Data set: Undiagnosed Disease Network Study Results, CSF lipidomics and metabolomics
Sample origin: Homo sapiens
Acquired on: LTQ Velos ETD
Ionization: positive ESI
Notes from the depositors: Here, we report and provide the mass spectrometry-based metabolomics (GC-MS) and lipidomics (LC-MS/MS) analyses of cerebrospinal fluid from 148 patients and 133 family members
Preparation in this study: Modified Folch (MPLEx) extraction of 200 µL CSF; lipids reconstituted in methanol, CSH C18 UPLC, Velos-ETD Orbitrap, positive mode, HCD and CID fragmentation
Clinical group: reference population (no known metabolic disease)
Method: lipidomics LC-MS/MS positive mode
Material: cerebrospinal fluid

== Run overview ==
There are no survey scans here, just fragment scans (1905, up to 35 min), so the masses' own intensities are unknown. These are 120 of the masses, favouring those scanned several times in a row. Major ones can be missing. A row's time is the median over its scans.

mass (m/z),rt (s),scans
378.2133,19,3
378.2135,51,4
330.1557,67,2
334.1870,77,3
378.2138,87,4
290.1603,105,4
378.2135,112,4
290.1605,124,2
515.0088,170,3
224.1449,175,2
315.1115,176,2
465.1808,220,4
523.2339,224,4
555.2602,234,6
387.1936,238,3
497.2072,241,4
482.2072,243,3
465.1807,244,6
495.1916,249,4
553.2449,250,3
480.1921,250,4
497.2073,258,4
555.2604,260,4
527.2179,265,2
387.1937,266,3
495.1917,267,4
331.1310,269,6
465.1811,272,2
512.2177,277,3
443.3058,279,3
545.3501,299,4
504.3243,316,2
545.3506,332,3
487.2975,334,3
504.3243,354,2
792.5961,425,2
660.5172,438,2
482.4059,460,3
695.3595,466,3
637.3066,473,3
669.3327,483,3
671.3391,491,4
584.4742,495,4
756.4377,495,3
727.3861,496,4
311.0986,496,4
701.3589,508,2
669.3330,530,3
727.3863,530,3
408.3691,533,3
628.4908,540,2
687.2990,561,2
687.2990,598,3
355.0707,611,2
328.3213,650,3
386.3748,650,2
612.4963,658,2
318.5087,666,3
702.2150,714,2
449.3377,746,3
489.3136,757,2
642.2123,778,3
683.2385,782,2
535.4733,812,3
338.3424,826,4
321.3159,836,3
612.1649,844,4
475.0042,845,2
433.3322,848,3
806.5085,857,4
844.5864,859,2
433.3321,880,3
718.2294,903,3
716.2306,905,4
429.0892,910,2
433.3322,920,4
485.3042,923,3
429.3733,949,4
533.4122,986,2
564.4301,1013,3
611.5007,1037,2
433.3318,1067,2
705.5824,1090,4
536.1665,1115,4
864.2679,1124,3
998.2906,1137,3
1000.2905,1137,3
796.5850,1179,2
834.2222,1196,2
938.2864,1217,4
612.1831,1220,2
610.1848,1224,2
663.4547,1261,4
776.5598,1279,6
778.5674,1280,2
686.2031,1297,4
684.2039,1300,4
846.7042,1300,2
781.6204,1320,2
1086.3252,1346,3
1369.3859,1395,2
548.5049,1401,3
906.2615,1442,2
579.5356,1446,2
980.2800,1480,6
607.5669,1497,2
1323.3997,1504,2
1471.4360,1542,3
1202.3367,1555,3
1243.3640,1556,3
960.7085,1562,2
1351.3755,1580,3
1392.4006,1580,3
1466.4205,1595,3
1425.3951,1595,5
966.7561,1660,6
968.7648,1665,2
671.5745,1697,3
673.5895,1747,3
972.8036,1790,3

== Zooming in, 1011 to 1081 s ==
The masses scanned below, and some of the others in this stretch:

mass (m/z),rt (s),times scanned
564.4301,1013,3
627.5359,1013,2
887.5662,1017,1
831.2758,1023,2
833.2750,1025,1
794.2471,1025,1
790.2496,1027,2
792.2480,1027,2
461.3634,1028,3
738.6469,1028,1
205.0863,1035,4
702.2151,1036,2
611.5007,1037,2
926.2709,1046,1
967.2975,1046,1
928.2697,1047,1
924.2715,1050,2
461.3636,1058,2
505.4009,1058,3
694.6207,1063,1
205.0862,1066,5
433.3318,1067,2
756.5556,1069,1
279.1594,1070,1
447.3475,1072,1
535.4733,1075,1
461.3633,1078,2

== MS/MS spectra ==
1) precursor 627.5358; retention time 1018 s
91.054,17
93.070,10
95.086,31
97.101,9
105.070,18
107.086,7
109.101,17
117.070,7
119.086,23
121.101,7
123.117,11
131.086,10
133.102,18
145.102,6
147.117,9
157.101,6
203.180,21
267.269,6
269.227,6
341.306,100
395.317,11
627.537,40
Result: Best ion formula, uncertain: C41H71O4+.
Peaks: m/z 627.537 C41H71O4+ (precursor) | m/z 395.317 C24H43O4+ | m/z 341.306 C21H41O3+ | m/z 269.227 C20H29+ | m/z 267.269 C18H35O+ | m/z 203.180 C15H23+ | m/z 157.101 C12H13+ | m/z 147.117 C11H15+ | m/z 145.102 C11H13+ | m/z 133.102 C10H13+ | m/z 131.086 C10H11+ | m/z 123.117 C9H15+ | m/z 121.101 C9H13+ | m/z 119.086 C9H11+ | m/z 117.070 C9H9+ | m/z 109.101 C8H13+ | m/z 107.086 C8H11+ | m/z 105.070 C8H9+ | m/z 97.101 C7H13+ | m/z 95.086 C7H11+ | m/z 93.070 C7H9+ | m/z 91.054 C7H7+

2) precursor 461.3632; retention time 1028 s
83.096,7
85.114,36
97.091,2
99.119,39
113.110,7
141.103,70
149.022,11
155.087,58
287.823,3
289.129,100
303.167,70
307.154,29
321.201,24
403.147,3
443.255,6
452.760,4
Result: Composition C29H49O4+; not identified further. A better scan would help confirm this. Some main peaks are unassigned, so the spectrum may be mixed.

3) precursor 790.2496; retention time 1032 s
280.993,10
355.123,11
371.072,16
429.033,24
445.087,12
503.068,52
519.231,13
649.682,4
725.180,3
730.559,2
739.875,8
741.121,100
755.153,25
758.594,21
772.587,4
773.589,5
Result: Reads as siloxane background ion. A better scan would help confirm this. Estimated probability 0.93.

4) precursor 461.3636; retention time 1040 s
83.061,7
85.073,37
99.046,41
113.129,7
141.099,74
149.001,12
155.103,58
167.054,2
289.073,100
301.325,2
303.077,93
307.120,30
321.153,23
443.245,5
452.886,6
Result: Best ion formula, uncertain: C29H49O4+. A better scan would help confirm this. Some main peaks are unassigned, so the spectrum may be mixed.

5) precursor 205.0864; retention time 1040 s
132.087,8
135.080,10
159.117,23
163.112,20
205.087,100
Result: Best ion formula, uncertain: C12H13O3+. A better scan would help confirm this.

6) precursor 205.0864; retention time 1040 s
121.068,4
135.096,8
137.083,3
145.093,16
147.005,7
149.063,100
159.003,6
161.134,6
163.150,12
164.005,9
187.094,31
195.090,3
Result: Best ion formula, uncertain: C12H13O3+. A better scan would help confirm this. Some main peaks are unassigned, so the spectrum may be mixed.

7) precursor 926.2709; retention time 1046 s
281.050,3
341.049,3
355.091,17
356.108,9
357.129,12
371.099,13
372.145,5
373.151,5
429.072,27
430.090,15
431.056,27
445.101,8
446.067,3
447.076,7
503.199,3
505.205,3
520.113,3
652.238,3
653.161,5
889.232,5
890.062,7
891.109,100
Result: Reads as siloxane background ion. A better scan would help confirm this. Estimated probability 0.93.

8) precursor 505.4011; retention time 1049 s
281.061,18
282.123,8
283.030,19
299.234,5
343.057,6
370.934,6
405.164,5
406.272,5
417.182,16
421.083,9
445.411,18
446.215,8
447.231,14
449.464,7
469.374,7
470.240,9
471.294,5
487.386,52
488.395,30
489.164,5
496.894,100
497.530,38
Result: Best ion formula, uncertain: C30H53N2O4+. A better scan would help confirm this.

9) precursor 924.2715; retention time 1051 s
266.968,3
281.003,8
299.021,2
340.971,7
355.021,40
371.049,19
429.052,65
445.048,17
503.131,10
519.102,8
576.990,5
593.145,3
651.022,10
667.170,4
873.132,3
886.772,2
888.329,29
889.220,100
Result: Reads as siloxane background ion. A better scan would help confirm this. Estimated probability 0.93.

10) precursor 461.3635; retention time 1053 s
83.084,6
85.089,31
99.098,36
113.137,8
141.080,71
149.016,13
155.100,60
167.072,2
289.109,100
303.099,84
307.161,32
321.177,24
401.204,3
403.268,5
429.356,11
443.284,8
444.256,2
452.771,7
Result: Composition C29H49O4+; not identified further. A better scan would help confirm this. Some main peaks are unassigned, so the spectrum may be mixed.

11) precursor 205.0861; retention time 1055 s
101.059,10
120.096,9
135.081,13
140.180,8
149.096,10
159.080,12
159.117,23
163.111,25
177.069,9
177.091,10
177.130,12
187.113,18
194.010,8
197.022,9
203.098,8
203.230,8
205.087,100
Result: Best ion formula, uncertain: C12H13O3+. A better scan would help confirm this.

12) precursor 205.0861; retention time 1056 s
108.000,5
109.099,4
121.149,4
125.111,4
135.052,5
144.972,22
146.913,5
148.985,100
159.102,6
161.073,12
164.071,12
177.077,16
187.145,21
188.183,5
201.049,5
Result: Composition C12H13O3+; not identified further. A better scan would help confirm this. Some main peaks are unassigned, so the spectrum may be mixed.

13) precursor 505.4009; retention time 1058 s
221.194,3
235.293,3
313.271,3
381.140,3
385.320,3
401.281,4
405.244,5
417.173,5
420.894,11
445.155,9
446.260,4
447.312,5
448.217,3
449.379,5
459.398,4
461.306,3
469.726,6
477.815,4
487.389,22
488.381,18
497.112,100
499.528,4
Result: Best ion formula, uncertain: C30H53N2O4+. A better scan would help confirm this.

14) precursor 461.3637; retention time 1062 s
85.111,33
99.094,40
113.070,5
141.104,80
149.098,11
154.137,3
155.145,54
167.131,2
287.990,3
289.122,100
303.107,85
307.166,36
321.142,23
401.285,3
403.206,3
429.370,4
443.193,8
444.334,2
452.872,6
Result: Composition C29H49O4+; not identified further. A better scan would help confirm this. Some main peaks are unassigned, so the spectrum may be mixed.

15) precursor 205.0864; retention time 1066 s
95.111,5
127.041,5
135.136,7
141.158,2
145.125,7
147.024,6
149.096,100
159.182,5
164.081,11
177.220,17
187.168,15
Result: Best ion formula, uncertain: C12H13O3+. A better scan would help confirm this. Estimated probability 0.73.
Peaks: m/z 149.096 C10H13O+ loss of C2O2

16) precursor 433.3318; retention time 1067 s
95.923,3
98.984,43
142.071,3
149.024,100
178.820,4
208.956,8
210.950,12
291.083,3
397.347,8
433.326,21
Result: Best ion formula, uncertain: C27H45O4+. Estimated probability 0.58.
Chance of each structure for C27H44O4 [M+H]+: 0.16 2-O-decyl 1-O-nonyl benzene-1,2-dicarboxylate, CCCCCCCCCCOC(=O)c1ccccc1C(=O)OCCCCCCCCC | 0.84 none of these
Peaks: m/z 149.024 C8H5O3+

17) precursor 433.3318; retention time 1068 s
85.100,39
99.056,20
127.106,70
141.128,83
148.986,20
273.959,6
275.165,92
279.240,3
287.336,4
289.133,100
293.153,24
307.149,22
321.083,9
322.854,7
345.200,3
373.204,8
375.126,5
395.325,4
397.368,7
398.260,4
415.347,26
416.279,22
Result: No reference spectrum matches. Formula: undetermined. Fragments with one fitting formula: 99.056 C4H7N2O+, 85.100 C6H13+.

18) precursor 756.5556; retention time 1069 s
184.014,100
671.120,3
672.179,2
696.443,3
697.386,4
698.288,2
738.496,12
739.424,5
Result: Best ion formula, uncertain: C42H79NO8P+. Estimated probability 0.51.

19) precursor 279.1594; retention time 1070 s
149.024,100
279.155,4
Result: Ion C16H23O4+, likely [M+H]+ of C16H22O4; structure open. Estimated probability 0.79. Likely class: Benzene and substituted derivatives.
Peaks: m/z 149.024 C8H5O3+

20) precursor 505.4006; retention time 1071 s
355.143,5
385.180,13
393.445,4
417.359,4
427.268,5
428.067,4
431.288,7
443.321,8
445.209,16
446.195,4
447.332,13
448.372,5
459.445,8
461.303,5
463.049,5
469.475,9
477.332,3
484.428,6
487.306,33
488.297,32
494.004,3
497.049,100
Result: Best ion formula, uncertain: C30H53N2O4+. A better scan would help confirm this. Some main peaks are unassigned, so the spectrum may be mixed.

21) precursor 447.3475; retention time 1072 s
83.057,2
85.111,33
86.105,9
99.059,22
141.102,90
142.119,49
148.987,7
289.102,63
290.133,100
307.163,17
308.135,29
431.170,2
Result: Best ion formula, uncertain: C28H47O4+. A better scan would help confirm this. Some main peaks are unassigned, so the spectrum may be mixed.

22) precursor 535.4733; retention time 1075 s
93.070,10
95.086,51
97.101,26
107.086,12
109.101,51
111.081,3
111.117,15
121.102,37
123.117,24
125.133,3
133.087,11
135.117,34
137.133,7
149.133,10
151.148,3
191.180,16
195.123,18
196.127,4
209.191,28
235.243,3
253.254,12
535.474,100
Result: Best ion formula, uncertain: C34H63O4+.
Peaks: m/z 535.474 C34H63O4+ (precursor) | m/z 253.254 C17H33O+ | m/z 235.243 C17H31+ | m/z 209.191 C14H25O+ | m/z 191.180 C14H23+ | m/z 151.148 C11H19+ | m/z 149.133 C11H17+ | m/z 137.133 C10H17+ | m/z 135.117 C10H15+ | m/z 125.133 C9H17+ | m/z 123.117 C9H15+ | m/z 121.102 C9H13+ | m/z 111.117 C8H15+ | m/z 111.081 C7H11O+ | m/z 109.101 C8H13+ | m/z 107.086 C8H11+ | m/z 97.101 C7H13+ | m/z 95.086 C7H11+ | m/z 93.070 C7H9+

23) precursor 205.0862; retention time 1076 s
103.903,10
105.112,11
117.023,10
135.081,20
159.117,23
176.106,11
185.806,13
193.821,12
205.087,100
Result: Best ion formula, uncertain: C12H13O3+. A better scan would help confirm this.

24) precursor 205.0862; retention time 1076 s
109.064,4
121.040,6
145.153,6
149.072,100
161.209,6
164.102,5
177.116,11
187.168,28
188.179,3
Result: Best ion formula, uncertain: C12H13O3+. A better scan would help confirm this. Some main peaks are unassigned, so the spectrum may be mixed.

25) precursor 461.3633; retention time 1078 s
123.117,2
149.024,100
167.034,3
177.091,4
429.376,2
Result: Ion C29H49O4+, likely [M+H]+ of C29H48O4; structure open. Estimated probability 0.97. Likely class: Benzene and substituted derivatives.
Chance of each structure for C29H48O4 [M+H]+: 0.25 1-O-decyl 2-O-undecyl benzene-1,2-dicarboxylate, CCCCCCCCCCCOC(=O)c1ccccc1C(=O)OCCCCCCCCCC | 0.04 CCCCCCCCCCCCCCOC(=O)c1ccccc1C(=O)OC(C(C)C)C(C)C | 0.03 2-O-heptan-2-yl 1-O-tetradecyl benzene-1,2-dicarboxylate, CCCCCCCCCCCCCCOC(=O)c1ccccc1C(=O)OC(C)CCCCC | 0.03 1-O-decyl 2-O-(9-methyldecyl) benzene-1,2-dicarboxylate, CCCCCCCCCCOC(=O)c1ccccc1C(=O)OCCCCCCCCC(C)C | 0.65 none of these
Peaks: m/z 149.024 C8H5O3+

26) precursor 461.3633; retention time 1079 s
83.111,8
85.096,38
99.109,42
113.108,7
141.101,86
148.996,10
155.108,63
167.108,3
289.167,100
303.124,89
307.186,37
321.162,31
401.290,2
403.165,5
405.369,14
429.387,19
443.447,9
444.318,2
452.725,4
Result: Best ion formula, uncertain: C29H49O4+. A better scan would help confirm this. Some main peaks are unassigned, so the spectrum may be mixed.

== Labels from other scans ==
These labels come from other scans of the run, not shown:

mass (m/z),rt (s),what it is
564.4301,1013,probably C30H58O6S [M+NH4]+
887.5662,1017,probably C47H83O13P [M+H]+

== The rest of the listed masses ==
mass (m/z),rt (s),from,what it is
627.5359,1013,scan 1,tentatively C41H71O4+
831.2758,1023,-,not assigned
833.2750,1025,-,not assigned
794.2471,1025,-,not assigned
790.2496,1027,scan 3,probably a siloxane background ion
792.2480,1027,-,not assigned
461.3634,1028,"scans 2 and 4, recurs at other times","probably C29H49O4+ (the spectrum may be mixed) (perhaps background, or a peak's tail)"
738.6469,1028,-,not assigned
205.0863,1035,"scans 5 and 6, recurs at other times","tentatively C12H13O3+ (perhaps background, or a peak's tail)"
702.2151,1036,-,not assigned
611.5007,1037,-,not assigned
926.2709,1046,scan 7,probably a siloxane background ion
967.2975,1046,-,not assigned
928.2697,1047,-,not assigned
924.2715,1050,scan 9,probably a siloxane background ion
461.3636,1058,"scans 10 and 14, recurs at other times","probably C29H49O4+ (the spectrum may be mixed) (perhaps background, or a peak's tail)"
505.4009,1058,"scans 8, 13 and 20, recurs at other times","tentatively C30H53N2O4+ (perhaps background, or a peak's tail)"
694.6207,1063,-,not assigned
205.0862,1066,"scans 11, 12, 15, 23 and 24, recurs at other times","tentatively C12H13O3+ (perhaps background, or a peak's tail)"
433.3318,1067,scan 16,tentatively C27H45O4+
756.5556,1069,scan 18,tentatively C42H79NO8P+
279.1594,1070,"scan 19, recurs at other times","probably C16H22O4 [M+H]+ (perhaps background, or a peak's tail)"
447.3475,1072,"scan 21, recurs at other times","tentatively C28H47O4+ (the spectrum may be mixed) (perhaps background, or a peak's tail)"
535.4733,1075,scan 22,tentatively C34H63O4+
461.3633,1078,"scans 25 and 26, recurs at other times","probably C29H48O4 [M+H]+ (perhaps background, or a peak's tail)"